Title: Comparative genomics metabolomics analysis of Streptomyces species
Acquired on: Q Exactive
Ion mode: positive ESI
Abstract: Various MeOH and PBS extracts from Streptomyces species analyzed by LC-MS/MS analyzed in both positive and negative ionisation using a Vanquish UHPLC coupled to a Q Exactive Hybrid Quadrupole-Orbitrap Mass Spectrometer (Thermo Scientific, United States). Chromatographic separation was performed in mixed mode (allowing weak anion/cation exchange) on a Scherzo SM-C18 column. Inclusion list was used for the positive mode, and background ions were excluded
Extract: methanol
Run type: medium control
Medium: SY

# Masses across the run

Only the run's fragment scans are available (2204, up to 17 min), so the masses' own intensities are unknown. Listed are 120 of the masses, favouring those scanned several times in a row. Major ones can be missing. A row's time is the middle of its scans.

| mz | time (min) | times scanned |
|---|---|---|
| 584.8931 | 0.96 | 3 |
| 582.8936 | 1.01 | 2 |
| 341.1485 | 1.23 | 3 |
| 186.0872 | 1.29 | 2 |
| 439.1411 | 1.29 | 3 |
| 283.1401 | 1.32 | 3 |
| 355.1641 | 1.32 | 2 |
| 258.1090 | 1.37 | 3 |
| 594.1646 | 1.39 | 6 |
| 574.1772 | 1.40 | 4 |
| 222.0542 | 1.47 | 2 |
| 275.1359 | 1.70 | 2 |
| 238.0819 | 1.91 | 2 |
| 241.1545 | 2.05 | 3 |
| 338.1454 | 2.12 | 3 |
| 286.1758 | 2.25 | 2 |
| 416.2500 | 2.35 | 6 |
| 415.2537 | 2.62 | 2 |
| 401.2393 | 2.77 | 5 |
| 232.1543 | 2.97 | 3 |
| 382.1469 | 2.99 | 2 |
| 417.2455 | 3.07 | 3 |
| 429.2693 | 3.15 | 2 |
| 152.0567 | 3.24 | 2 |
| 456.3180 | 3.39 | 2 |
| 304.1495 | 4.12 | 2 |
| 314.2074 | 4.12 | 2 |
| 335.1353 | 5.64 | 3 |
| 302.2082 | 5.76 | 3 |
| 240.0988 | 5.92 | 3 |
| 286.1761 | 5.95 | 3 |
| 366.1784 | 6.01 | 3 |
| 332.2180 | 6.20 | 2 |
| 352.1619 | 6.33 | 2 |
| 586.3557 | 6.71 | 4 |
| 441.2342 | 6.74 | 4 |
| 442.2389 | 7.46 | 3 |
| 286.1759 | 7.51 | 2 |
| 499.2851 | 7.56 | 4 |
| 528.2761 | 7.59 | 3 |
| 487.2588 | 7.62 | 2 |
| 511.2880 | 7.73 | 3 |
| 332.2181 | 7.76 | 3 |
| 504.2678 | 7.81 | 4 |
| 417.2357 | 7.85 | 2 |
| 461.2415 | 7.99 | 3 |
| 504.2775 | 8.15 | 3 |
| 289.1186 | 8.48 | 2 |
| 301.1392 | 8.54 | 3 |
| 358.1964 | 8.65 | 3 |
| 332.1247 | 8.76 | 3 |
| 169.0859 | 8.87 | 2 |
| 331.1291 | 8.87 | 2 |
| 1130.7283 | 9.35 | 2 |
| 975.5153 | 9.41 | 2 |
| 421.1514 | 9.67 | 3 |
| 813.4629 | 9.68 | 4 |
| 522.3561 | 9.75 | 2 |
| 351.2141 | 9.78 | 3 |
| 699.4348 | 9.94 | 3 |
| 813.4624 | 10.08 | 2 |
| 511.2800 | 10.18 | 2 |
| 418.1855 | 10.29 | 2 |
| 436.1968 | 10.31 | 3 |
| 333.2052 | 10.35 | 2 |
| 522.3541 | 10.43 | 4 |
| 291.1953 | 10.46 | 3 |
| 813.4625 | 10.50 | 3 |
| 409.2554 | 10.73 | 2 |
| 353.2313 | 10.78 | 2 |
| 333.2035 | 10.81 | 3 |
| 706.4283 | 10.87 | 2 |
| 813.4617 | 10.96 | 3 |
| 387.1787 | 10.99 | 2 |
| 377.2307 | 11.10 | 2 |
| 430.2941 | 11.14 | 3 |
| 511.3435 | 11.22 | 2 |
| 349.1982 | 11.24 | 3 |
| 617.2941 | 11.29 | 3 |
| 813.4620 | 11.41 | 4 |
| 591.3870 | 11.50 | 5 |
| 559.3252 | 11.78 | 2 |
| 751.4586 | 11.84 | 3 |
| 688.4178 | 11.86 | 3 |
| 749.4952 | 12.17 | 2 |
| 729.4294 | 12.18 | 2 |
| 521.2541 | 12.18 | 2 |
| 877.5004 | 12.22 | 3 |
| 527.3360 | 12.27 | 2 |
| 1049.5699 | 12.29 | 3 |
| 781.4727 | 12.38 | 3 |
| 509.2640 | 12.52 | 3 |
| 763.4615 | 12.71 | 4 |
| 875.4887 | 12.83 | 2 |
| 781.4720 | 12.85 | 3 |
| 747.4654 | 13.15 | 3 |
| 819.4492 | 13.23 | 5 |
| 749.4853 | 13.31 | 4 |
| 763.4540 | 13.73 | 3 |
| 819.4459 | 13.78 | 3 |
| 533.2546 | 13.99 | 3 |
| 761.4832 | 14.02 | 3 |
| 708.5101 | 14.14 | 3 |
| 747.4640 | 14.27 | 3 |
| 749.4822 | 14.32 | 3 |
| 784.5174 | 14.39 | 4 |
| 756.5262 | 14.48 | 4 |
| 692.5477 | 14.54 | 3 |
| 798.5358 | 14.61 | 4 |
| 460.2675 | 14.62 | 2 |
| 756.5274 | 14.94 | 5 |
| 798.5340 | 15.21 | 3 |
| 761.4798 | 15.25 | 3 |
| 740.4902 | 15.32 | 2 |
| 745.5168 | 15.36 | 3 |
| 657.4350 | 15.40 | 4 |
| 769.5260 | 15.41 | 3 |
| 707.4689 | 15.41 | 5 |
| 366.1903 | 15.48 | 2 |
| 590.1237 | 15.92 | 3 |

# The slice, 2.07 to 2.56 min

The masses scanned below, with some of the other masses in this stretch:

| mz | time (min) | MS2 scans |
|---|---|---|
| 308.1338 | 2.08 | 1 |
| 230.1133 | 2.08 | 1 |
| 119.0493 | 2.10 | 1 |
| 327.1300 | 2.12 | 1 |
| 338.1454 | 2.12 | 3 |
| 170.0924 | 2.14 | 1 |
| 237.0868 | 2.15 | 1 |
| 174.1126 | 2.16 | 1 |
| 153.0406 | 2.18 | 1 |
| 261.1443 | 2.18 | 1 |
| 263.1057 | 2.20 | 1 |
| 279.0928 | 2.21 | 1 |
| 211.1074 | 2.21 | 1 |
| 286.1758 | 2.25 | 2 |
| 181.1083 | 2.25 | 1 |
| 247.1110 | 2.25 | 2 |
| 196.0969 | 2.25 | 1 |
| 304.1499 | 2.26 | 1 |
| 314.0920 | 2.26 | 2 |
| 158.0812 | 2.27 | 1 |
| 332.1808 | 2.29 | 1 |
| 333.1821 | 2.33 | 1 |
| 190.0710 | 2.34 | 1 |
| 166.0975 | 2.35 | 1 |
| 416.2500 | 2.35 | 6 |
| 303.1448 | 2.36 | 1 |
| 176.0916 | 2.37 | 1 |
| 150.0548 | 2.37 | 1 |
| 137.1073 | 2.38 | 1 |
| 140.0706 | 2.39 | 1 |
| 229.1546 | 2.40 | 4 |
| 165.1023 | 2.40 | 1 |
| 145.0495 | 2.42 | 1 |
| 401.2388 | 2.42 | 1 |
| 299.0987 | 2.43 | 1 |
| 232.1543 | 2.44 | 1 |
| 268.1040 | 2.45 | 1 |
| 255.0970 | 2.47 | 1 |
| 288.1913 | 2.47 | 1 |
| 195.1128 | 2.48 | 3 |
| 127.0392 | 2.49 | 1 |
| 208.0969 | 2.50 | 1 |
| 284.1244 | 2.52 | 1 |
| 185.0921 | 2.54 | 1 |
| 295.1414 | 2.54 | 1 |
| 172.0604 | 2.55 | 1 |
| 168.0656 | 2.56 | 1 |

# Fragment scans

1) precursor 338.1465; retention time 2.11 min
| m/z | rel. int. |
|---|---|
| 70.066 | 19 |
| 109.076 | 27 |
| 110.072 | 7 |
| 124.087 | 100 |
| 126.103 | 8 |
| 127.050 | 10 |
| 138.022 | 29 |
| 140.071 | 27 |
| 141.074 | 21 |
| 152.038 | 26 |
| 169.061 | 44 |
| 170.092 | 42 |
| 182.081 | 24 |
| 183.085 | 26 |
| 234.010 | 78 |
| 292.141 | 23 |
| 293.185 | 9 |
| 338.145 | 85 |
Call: C14H20N5O5+; most likely C14H19N5O5 as [M+H]+. No structure assigned. Estimated probability 0.78.
Fragment ions:
338.145 C14H20N5O5+ (precursor)
292.141 C13H18N5O3+ (loss of CH2O2)
182.081 C9H12NO3+
170.092 C7H12N3O2+
169.061 C7H9N2O3+
140.071 C7H10NO2+
127.050 C5H7N2O2+
126.103 C6H12N3+
124.087 C6H10N3+
110.072 C5H8N3+
109.076 C6H9N2+
70.066 C4H8N+

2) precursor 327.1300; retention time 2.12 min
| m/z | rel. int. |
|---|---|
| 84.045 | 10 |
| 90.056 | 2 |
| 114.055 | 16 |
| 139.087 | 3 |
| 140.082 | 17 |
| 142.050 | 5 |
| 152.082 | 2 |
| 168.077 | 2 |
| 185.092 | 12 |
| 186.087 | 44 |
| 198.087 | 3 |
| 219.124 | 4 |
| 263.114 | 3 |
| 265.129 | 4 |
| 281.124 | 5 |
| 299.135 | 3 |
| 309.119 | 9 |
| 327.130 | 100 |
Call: Ion formula C13H19N4O6+; adduct and structure open. Estimated probability 0.95.
Fragment ions:
327.130 C13H19N4O6+ (precursor)
309.119 C13H17N4O5+ (loss of H2O)
299.135 C12H19N4O5+ (loss of CO)
281.124 C12H17N4O4+ (loss of CH2O2)
265.129 C12H17N4O3+ (loss of CH2O3)
263.114 C12H15N4O3+ (loss of CH2O2 + H2O)
219.124 C11H15N4O+
198.087 C8H12N3O3+
186.087 C7H12N3O3+
185.092 C8H13N2O3+
168.077 C7H10N3O2+
152.082 C7H10N3O+
142.050 C6H8NO3+
140.082 C6H10N3O+
139.087 C7H11N2O+
114.055 C5H8NO2+
90.056 C3H8NO2+
84.045 C4H6NO+

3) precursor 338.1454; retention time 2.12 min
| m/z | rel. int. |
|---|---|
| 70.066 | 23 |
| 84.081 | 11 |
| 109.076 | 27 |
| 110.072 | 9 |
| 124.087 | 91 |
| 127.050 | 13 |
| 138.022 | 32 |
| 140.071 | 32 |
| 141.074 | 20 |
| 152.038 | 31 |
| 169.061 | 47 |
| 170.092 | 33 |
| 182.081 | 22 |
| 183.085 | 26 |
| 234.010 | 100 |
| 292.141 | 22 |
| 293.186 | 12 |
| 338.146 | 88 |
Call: C14H20N5O5+; most likely C14H19N5O5 as [M+H]+. No structure assigned. Estimated probability 0.78.
Fragment ions:
338.146 C14H20N5O5+ (precursor)
292.141 C13H18N5O3+ (loss of CH2O2)
182.081 C9H12NO3+
170.092 C7H12N3O2+
169.061 C7H9N2O3+
140.071 C7H10NO2+
127.050 C5H7N2O2+
124.087 C6H10N3+
110.072 C5H8N3+
109.076 C6H9N2+
84.081 C5H10N+
70.066 C4H8N+

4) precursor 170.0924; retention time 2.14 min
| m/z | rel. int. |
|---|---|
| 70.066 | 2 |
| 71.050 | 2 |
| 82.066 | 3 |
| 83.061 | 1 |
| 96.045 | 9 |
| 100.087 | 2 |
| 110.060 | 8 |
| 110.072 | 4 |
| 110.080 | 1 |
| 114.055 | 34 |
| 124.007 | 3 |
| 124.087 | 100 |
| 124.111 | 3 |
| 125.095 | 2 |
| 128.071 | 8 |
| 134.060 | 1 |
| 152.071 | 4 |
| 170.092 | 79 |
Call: Ion formula C7H12N3O2+; adduct and structure open. Estimated probability 1.00.
Fragment ions:
170.092 C7H12N3O2+ (precursor)
128.071 C6H10NO2+ (loss of CH2N2)
124.087 C6H10N3+ (loss of CH2O2)
114.055 C5H8NO2+ (loss of C2H4N2)
110.060 C6H8NO+ (loss of CH4N2O)
96.045 C5H6NO+ (loss of C2H6N2O)

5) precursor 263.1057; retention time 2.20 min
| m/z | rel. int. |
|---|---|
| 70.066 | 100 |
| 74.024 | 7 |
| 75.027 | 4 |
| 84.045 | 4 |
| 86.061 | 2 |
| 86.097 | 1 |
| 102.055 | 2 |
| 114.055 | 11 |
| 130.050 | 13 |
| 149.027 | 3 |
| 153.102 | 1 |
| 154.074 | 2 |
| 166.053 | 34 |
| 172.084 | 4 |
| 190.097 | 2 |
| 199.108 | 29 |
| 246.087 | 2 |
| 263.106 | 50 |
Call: C10H19N2O4S+; most likely C10H18N2O4S as [M+H]+. No structure assigned. Estimated probability 0.98.
Candidates for C10H18N2O4S [M+H]+, with the chance of each:
CS(=O)CCC(NC(=O)C1CCCN1)C(=O)O (in silico) 0.21
other 0.79
Fragment ions:
263.106 C10H19N2O4S+ (precursor)
199.108 C9H15N2O3+ (loss of CH4OS)
166.053 C5H12NO3S+ (loss of C5H7NO)
130.050 C5H8NO3+
114.055 C5H8NO2+
74.024 C2H4NO2+
70.066 C4H8N+

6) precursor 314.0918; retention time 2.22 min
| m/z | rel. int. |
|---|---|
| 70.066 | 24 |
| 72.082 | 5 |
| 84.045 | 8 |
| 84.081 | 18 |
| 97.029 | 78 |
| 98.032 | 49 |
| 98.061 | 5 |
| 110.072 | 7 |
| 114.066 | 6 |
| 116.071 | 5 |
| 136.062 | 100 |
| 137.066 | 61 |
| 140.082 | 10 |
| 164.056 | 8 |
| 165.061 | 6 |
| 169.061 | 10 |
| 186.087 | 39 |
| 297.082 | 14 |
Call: [M+H]+ of C11H15N5O4S; a weak lead is 5'-Deoxy-5'-(methylsulfinyl)adenosine, C[S+]([O-])CC1OC(n2cnc3c(N)ncnc32)C(O)C1O or something close to it. Estimated probability 0.69.
Candidates for C11H15N5O4S [M+H]+, with the chance of each:
5'-Deoxy-5'-(methylsulfinyl)adenosine, C[S+]([O-])CC1OC(n2cnc3c(N)ncnc32)C(O)C1O 0.34
other 0.66
Fragment ions:
186.087 C7H12N3O3+
169.061 C7H9N2O3+
164.056 C6H6N5O+
140.082 C6H10N3O+
136.062 C5H6N5+
116.071 C5H10NO2+
114.066 C4H8N3O+
110.072 C5H8N3+
98.061 C5H8NO+
97.029 C5H5O2+
84.081 C5H10N+
84.045 C4H6NO+
72.082 C4H10N+
70.066 C4H8N+

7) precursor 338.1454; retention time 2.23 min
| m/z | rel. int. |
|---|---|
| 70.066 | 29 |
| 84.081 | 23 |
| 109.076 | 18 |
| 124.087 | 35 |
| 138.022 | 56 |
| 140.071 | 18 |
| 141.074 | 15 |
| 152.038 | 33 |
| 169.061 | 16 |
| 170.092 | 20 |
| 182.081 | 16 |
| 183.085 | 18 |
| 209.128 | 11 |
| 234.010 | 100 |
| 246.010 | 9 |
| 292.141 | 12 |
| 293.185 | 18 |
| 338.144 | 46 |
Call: C14H20N5O5+; most likely C14H19N5O5 as [M+H]+. No structure assigned. Estimated probability 0.76.
Fragment ions:
338.144 C14H20N5O5+ (precursor)
292.141 C13H18N5O3+ (loss of CH2O2)
209.128 C11H17N2O2+
182.081 C9H12NO3+
170.092 C7H12N3O2+
169.061 C7H9N2O3+
140.071 C7H10NO2+
124.087 C6H10N3+
109.076 C6H9N2+
84.081 C5H10N+
70.066 C4H8N+

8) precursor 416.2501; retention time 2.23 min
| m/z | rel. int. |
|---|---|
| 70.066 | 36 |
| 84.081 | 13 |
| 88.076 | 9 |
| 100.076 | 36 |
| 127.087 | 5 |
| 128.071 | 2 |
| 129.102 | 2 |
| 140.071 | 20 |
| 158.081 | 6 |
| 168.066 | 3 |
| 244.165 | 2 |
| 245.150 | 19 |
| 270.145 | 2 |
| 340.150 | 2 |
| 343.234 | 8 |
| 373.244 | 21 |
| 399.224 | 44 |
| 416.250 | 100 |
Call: C18H34N5O6+; most likely C18H33N5O6 as [M+H]+. No structure assigned. Estimated probability 0.74.
Fragment ions:
416.250 C18H34N5O6+ (precursor)
399.224 C18H31N4O6+ (loss of NH3)
373.244 C17H33N4O5+ (loss of HNCO)
343.234 C16H31N4O4+ (loss of C2H3NO2)
245.150 C11H21N2O4+
244.165 C11H22N3O3+
168.066 C8H10NO3+
158.081 C7H12NO3+
140.071 C7H10NO2+
127.087 C6H11N2O+
100.076 C5H10NO+
88.076 C4H10NO+
84.081 C5H10N+
70.066 C4H8N+

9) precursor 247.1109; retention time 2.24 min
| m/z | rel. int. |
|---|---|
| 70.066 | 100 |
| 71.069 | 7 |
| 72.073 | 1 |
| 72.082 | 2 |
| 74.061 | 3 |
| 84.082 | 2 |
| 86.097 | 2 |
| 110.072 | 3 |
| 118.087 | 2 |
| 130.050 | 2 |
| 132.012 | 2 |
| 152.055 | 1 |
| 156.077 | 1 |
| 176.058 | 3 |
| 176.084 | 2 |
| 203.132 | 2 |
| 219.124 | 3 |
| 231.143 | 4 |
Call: [M+H]+ of C10H18N2O3S; a weak lead is Prolyl-Methionine, CSCCC(NC(=O)C1CCCN1)C(=O)O or something close to it. Estimated probability 0.63. Class: Carboxylic acids and derivatives.
Fragment ions:
70.066 C4H8N+

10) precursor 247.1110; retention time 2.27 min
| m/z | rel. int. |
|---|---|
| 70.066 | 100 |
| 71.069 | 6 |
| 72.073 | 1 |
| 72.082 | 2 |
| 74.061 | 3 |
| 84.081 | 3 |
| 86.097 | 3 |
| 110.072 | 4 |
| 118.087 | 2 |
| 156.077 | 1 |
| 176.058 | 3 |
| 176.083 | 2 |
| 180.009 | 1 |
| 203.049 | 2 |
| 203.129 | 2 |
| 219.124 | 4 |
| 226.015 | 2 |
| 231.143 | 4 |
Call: [M+H]+ of C10H18N2O3S; a weak lead is Prolyl-Methionine, CSCCC(NC(=O)C1CCCN1)C(=O)O or something close to it. Estimated probability 0.63.
Fragment ions:
70.066 C4H8N+

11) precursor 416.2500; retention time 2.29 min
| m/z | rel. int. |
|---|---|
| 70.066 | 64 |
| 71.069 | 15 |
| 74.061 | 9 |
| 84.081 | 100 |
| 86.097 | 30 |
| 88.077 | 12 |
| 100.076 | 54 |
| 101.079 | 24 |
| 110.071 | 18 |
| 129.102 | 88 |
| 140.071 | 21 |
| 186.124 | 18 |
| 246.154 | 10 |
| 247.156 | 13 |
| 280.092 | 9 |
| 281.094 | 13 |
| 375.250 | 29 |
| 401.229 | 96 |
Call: Best ion formula, uncertain: C18H34N5O6+. Estimated probability 0.72.
Fragment ions:
401.229 C17H31N5O6+•
186.124 C8H16N3O2+
140.071 C7H10NO2+
129.102 C6H13N2O+
110.071 C5H8N3+
100.076 C5H10NO+
88.077 C4H10NO+
86.097 C5H12N+
84.081 C5H10N+
74.061 C3H8NO+
70.066 C4H8N+

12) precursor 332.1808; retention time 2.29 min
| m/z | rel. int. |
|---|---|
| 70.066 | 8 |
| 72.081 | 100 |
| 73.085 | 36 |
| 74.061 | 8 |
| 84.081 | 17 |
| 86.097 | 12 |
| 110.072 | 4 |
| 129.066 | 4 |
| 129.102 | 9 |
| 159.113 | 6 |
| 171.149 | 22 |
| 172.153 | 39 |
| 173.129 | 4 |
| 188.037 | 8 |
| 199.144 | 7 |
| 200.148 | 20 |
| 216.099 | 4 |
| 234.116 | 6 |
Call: C14H26N3O6+; most likely C14H25N3O6 as [M+H]+. No structure assigned. Estimated probability 0.93.
Candidates for C14H25N3O6 [M+H]+, with the chance of each:
Val-Val-Asp, CC(C)C(N)C(=O)NC(C(=O)NC(CC(=O)O)C(=O)O)C(C)C 0.10
other 0.90
Fragment ions:
199.144 C10H19N2O2+
173.129 C8H17N2O2+
171.149 C9H19N2O+
159.113 C7H15N2O2+
129.102 C6H13N2O+
86.097 C5H12N+
84.081 C5H10N+
74.061 C3H8NO+
72.081 C4H10N+
70.066 C4H8N+

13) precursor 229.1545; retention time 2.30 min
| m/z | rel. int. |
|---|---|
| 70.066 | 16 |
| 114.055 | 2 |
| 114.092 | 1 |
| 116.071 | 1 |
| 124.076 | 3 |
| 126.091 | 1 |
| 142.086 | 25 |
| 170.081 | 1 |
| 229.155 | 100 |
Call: [M]+ of C11H21N2O3; a weak lead is Tmap, CC(C(=O)N1CCCC1C(=O)[O-])[N+](C)(C)C or something close to it. Estimated probability 0.51.
Candidates for C11H20N2O3 [M]+, with the chance of each:
Tmap, CC(C(=O)N1CCCC1C(=O)[O-])[N+](C)(C)C 0.40
other 0.60
Fragment ions:
229.155 C11H21N2O3+ (precursor)
170.081 C8H12NO3+ (loss of C3H9N)
142.086 C7H12NO2+ (loss of C4H9NO)
124.076 C7H10NO+
114.055 C5H8NO2+
70.066 C4H8N+

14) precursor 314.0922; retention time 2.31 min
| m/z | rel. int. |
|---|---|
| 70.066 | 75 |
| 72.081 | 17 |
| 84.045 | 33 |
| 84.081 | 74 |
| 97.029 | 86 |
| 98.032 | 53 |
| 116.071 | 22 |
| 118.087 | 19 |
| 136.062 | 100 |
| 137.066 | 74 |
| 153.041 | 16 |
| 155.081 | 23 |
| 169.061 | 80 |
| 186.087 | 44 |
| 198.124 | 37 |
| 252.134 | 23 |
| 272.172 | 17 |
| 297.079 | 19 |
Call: [M+H]+ of C11H15N5O4S; best candidate, uncertain: 5'-Deoxy-5'-(methylsulfinyl)adenosine, C[S+]([O-])CC1OC(n2cnc3c(N)ncnc32)C(O)C1O. This scan alone may not settle the call. Estimated probability 0.58.
Candidates for C11H15N5O4S [M+H]+, with the chance of each:
5'-Deoxy-5'-(methylsulfinyl)adenosine, C[S+]([O-])CC1OC(n2cnc3c(N)ncnc32)C(O)C1O 0.58
other 0.42
Fragment ions:
198.124 C9H16N3O2+
186.087 C7H12N3O3+
169.061 C7H9N2O3+
155.081 C7H11N2O2+
153.041 C5H5N4O2+
136.062 C5H6N5+
118.087 C5H12NO2+
116.071 C5H10NO2+
97.029 C5H5O2+
84.081 C5H10N+
84.045 C4H6NO+
72.081 C4H10N+
70.066 C4H8N+

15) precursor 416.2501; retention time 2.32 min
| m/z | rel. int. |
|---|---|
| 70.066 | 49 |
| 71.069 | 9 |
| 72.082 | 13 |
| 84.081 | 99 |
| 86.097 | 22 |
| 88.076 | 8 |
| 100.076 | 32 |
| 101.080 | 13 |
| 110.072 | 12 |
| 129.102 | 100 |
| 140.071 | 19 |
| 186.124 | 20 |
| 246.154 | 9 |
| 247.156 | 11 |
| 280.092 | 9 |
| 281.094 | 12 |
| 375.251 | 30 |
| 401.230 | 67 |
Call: Best ion formula, uncertain: C18H34N5O6+. Estimated probability 0.72.
Fragment ions:
186.124 C8H16N3O2+
140.071 C7H10NO2+
129.102 C6H13N2O+
110.072 C5H8N3+
100.076 C5H10NO+
88.076 C4H10NO+
86.097 C5H12N+
84.081 C5H10N+
72.082 C4H10N+
70.066 C4H8N+

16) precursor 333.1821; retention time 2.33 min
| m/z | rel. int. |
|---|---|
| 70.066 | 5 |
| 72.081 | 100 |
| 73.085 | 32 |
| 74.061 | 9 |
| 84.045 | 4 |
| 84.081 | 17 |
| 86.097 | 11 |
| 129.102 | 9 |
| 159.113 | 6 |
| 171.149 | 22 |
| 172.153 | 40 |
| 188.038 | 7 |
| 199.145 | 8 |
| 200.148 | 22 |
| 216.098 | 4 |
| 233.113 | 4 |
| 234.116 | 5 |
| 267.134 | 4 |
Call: Fragments with one fitting formula: 171.149 C9H19N2O+, 159.113 C7H15N2O2+, 129.102 C6H13N2O+, 86.097 C5H12N+, 84.081 C5H10N+, 74.061 C3H8NO+, 72.081 C4H10N+. Often a marker: 84.081 (lysine or pipecolate immonium); isomers are possible. Formula: undetermined. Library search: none.

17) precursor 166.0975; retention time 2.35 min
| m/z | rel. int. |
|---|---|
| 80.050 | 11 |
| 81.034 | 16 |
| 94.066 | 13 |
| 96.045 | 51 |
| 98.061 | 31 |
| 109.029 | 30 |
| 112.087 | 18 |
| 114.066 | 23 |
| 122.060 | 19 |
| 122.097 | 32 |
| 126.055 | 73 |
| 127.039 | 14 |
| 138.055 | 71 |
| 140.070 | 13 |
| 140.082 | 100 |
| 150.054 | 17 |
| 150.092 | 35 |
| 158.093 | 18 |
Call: Best ion formula, uncertain: C8H12N3O+.

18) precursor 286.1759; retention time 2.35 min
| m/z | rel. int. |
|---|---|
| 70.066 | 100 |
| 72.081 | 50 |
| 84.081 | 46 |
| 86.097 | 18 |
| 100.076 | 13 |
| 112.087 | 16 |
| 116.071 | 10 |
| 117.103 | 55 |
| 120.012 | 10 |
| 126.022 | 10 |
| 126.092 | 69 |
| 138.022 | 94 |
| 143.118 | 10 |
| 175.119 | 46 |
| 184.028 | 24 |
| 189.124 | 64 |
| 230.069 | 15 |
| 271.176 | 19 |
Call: C13H24N3O4+; most likely C13H23N3O4 as [M+H]+. No structure assigned. Estimated probability 0.79.
Candidates for C13H23N3O4 [M+H]+, with the chance of each:
Pro-Gly-Ile, CCC(C)C(NC(=O)CNC(=O)C1CCCN1)C(=O)O 0.15
other 0.85
Fragment ions:
189.124 C8H17N2O3+ (loss of C5H7NO)
143.118 C7H15N2O+
126.092 C7H12NO+
117.103 C5H13N2O+
116.071 C5H10NO2+
112.087 C5H10N3+
100.076 C5H10NO+
86.097 C5H12N+
84.081 C5H10N+
72.081 C4H10N+
70.066 C4H8N+

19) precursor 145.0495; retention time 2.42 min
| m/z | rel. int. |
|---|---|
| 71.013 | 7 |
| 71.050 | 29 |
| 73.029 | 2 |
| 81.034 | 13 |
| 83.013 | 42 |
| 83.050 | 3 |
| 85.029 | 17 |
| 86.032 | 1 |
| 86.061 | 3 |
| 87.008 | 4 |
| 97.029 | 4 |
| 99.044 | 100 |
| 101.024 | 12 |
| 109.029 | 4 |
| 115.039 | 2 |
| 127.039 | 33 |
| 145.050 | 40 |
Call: Ion formula C6H9O4+; adduct and structure open. Estimated probability 1.00.
Fragment ions:
145.050 C6H9O4+ (precursor)
127.039 C6H7O3+ (loss of H2O)
101.024 C4H5O3+ (loss of C2H4O)
99.044 C5H7O2+ (loss of CH2O2)
97.029 C5H5O2+ (loss of CH4O2)
87.008 C3H3O3+ (loss of C3H6O)
85.029 C4H5O2+ (loss of C2H4O2)
83.013 C4H3O2+ (loss of C2H6O2)
81.034 C5H5O+ (loss of CH2O2 + H2O)
71.050 C4H7O+ (loss of C2H2O3)
71.013 C3H3O2+ (loss of C3H6O2)

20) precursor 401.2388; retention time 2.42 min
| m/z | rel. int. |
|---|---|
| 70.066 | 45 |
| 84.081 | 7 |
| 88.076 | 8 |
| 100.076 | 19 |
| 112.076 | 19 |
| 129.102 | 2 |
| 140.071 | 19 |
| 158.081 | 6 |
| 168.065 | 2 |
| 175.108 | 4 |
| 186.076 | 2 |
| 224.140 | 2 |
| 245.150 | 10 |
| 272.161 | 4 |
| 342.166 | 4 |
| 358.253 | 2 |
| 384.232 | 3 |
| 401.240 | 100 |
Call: Best ion formula, uncertain: C18H33N4O6+. Estimated probability 0.77.
Fragment ions:
401.240 C18H33N4O6+ (precursor)
342.166 C15H24N3O6+ (loss of C3H9N)
272.161 C12H22N3O4+
245.150 C11H21N2O4+
175.108 C7H15N2O3+
158.081 C7H12NO3+
140.071 C7H10NO2+
112.076 C6H10NO+
100.076 C5H10NO+
88.076 C4H10NO+
84.081 C5H10N+
70.066 C4H8N+

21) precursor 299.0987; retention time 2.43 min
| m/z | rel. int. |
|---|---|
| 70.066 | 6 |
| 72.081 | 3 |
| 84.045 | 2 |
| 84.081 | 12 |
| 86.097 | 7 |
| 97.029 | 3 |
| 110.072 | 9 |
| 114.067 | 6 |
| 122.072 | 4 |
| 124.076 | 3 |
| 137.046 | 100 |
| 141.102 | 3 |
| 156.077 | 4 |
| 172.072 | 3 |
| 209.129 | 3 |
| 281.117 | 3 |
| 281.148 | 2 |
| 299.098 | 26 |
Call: Best ion formula, uncertain: C11H15N4O6+. Estimated probability 0.57.
Fragment ions:
299.098 C11H15N4O6+ (precursor)
156.077 C6H10N3O2+
137.046 C5H5N4O+
114.067 C4H8N3O+
110.072 C5H8N3+
86.097 C5H12N+
84.081 C5H10N+
70.066 C4H8N+

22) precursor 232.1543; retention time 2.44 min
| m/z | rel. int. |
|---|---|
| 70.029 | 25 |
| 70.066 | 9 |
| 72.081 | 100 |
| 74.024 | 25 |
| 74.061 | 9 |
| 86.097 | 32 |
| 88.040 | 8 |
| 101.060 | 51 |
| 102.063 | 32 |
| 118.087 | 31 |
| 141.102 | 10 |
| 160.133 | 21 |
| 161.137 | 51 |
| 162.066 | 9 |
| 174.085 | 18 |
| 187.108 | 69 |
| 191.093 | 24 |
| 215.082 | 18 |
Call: Ion formula C11H22NO4+; adduct and structure open. Estimated probability 0.96.
Fragment ions:
160.133 C8H18NO2+ (loss of C3H4O2)
118.087 C5H12NO2+
101.060 C5H9O2+
88.040 C3H6NO2+
86.097 C5H12N+
74.061 C3H8NO+
74.024 C2H4NO2+
72.081 C4H10N+
70.066 C4H8N+
70.029 C3H4NO+

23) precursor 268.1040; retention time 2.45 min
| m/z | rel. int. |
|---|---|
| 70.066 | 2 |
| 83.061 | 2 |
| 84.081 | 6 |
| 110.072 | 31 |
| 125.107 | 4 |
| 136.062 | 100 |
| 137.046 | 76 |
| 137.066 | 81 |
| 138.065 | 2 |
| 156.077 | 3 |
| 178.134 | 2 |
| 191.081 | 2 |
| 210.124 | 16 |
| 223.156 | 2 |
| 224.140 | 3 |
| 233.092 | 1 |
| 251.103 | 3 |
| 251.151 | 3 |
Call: [M+H]+ of C10H13N5O4, probably Adenosine, Nc1ncnc2c1ncn2C1OC(CO)C(O)C1O. Estimated probability 0.86. Class: Purine nucleosides.
Candidates for C10H13N5O4 [M+H]+, with the chance of each:
Adenosine, Nc1ncnc2c1ncn2C1OC(CO)C(O)C1O 0.86
other 0.14
Fragment ions:
137.046 C5H5N4O+
136.062 C5H6N5+ protonated adenine
110.072 C5H8N3+
84.081 C5H10N+

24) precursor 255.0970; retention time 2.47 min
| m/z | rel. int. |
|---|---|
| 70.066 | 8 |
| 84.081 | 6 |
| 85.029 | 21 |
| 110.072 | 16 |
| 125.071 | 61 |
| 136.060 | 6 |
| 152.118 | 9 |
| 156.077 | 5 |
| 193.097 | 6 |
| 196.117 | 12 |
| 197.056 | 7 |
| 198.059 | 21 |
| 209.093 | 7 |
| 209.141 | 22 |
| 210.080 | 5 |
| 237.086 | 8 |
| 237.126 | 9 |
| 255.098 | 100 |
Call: Best ion formula, uncertain: C11H15N2O5+. Estimated probability 0.63.
Fragment ions:
255.098 C11H15N2O5+ (precursor)
209.093 C10H13N2O3+ (loss of CH2O2)
197.056 C8H9N2O4+ (loss of C3H6O)
193.097 C10H13N2O2+ (loss of CH2O3)
136.060 C4H10NO4+
125.071 C6H9N2O+
85.029 C4H5O2+
84.081 C5H10N+
70.066 C4H8N+

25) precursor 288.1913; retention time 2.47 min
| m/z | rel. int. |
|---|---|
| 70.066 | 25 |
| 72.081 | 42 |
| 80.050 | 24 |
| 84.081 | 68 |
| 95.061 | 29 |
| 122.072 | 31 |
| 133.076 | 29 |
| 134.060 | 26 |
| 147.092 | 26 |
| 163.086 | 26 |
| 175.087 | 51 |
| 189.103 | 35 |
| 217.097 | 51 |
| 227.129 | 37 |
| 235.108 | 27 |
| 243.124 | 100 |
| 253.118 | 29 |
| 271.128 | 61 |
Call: C13H26N3O4+; most likely C13H25N3O4 as [M+H]+. No structure assigned. This scan alone may not settle the call. Estimated probability 0.70.
Fragment ions:
227.129 C12H19O4+ (loss of CH7N3)
189.103 C11H13N2O+
175.087 C10H11N2O+
147.092 C9H11N2+
134.060 C8H8NO+
133.076 C8H9N2+
122.072 C6H8N3+
95.061 C5H7N2+
84.081 C5H10N+
80.050 C5H6N+
72.081 C4H10N+
70.066 C4H8N+

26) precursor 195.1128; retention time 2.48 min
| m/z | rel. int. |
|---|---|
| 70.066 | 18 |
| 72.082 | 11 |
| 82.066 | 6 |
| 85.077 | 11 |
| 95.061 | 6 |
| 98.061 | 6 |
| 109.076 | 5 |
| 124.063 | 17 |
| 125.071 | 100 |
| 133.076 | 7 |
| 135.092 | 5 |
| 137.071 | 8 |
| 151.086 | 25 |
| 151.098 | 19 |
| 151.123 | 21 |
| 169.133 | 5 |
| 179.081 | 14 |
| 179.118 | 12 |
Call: Ion formula C10H15N2O2+; adduct and structure open. Estimated probability 0.96.
Fragment ions:
179.081 C9H11N2O2+ (loss of CH4)
151.123 C9H15N2+ (loss of CO2)
151.086 C8H11N2O+ (loss of C2H4O)
137.071 C7H9N2O+ (loss of C3H6O)
135.092 C8H11N2+ (loss of C2H4O2)
133.076 C8H9N2+ (loss of C2H6O2)
125.071 C6H9N2O+ (loss of C4H6O)
124.063 C6H8N2O+•
109.076 C6H9N2+ (loss of C4H6O2)
98.061 C5H8NO+ (loss of C5H7NO)
95.061 C5H7N2+
85.077 C4H9N2+
82.066 C5H8N+
72.082 C4H10N+
70.066 C4H8N+

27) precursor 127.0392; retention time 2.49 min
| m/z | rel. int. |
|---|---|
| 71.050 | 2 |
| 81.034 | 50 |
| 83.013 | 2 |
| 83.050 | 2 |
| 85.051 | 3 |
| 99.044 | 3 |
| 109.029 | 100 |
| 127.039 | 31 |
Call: Ion formula C6H7O3+; adduct and structure open. Estimated probability 1.00.
Fragment ions:
127.039 C6H7O3+ (precursor)
109.029 C6H5O2+ (loss of H2O)
81.034 C5H5O+ (loss of CH2O2)

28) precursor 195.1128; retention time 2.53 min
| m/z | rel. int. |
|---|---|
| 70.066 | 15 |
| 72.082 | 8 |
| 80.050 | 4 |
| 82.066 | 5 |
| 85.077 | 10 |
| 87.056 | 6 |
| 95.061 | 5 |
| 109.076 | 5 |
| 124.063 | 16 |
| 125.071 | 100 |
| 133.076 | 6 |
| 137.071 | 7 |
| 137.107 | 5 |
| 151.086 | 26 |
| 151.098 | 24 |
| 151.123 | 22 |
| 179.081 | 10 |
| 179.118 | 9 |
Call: Ion formula C10H15N2O2+; adduct and structure open. Estimated probability 0.96.
Fragment ions:
179.081 C9H11N2O2+ (loss of CH4)
151.123 C9H15N2+ (loss of CO2)
151.086 C8H11N2O+ (loss of C2H4O)
137.107 C8H13N2+ (loss of C2H2O2)
137.071 C7H9N2O+ (loss of C3H6O)
133.076 C8H9N2+ (loss of C2H6O2)
125.071 C6H9N2O+ (loss of C4H6O)
124.063 C6H8N2O+•
109.076 C6H9N2+ (loss of C4H6O2)
95.061 C5H7N2+
87.056 C3H7N2O+
85.077 C4H9N2+
82.066 C5H8N+
80.050 C5H6N+
72.082 C4H10N+
70.066 C4H8N+

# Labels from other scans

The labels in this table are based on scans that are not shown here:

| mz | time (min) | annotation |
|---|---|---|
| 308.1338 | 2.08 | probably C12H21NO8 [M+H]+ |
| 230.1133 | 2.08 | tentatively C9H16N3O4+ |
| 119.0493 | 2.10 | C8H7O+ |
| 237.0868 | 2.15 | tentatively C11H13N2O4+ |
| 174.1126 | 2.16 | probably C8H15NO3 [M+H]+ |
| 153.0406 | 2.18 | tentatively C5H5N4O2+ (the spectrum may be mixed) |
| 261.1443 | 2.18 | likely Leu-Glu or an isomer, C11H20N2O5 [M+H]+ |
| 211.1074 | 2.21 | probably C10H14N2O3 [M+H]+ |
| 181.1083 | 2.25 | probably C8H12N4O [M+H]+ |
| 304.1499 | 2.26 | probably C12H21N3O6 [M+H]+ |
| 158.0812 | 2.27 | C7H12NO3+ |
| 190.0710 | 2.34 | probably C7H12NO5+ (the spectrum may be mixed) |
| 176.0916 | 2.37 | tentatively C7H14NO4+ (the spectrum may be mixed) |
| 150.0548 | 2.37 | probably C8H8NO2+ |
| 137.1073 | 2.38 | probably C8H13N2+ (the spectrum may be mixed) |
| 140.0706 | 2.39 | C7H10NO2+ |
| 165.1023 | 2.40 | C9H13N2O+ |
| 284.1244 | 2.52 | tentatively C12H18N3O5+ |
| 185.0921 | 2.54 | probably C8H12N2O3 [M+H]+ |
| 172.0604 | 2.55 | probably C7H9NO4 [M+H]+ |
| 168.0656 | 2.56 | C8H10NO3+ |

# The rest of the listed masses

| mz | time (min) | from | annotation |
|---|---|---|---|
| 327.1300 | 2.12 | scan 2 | C13H19N4O6+ |
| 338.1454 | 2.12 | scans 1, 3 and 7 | probably C14H19N5O5 [M+H]+ |
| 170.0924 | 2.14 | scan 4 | C7H12N3O2+ |
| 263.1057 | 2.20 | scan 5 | probably C10H18N2O4S [M+H]+ |
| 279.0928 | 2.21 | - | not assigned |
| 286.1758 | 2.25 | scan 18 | probably C13H23N3O4 [M+H]+ |
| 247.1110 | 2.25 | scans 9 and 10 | tentatively Prolyl-Methionine or an isomer, C10H18N2O3S [M+H]+ |
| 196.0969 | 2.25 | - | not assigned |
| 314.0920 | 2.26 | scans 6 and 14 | tentatively 5'-Deoxy-5'-(methylsulfinyl)adenosine or an isomer, C11H15N5O4S [M+H]+ |
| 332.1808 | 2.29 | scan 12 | probably C14H25N3O6 [M+H]+ |
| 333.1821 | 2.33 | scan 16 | not assigned |
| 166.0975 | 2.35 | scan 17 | tentatively C8H12N3O+ |
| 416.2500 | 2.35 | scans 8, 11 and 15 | probably C18H33N5O6 [M+H]+ |
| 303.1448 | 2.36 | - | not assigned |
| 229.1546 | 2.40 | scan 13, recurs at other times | tentatively Tmap or an isomer, C11H21N2O3 [M]+ (perhaps background, or a peak's tail) |
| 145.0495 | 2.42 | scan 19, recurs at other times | C6H9O4+ (perhaps background, or a peak's tail) |
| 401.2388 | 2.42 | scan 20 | tentatively C18H33N4O6+ |
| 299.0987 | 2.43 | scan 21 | tentatively C11H15N4O6+ |
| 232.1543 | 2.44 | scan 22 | C11H22NO4+ |
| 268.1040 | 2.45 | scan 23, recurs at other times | likely Adenosine, C10H13N5O4 [M+H]+ (perhaps background, or a peak's tail) |
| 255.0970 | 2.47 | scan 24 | tentatively C11H15N2O5+ |
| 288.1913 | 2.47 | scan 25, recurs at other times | probably C13H25N3O4 [M+H]+ (perhaps background, or a peak's tail) |
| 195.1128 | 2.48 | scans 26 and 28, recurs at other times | C10H15N2O2+ (perhaps background, or a peak's tail) |
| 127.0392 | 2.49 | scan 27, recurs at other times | C6H7O3+ (perhaps background, or a peak's tail) |
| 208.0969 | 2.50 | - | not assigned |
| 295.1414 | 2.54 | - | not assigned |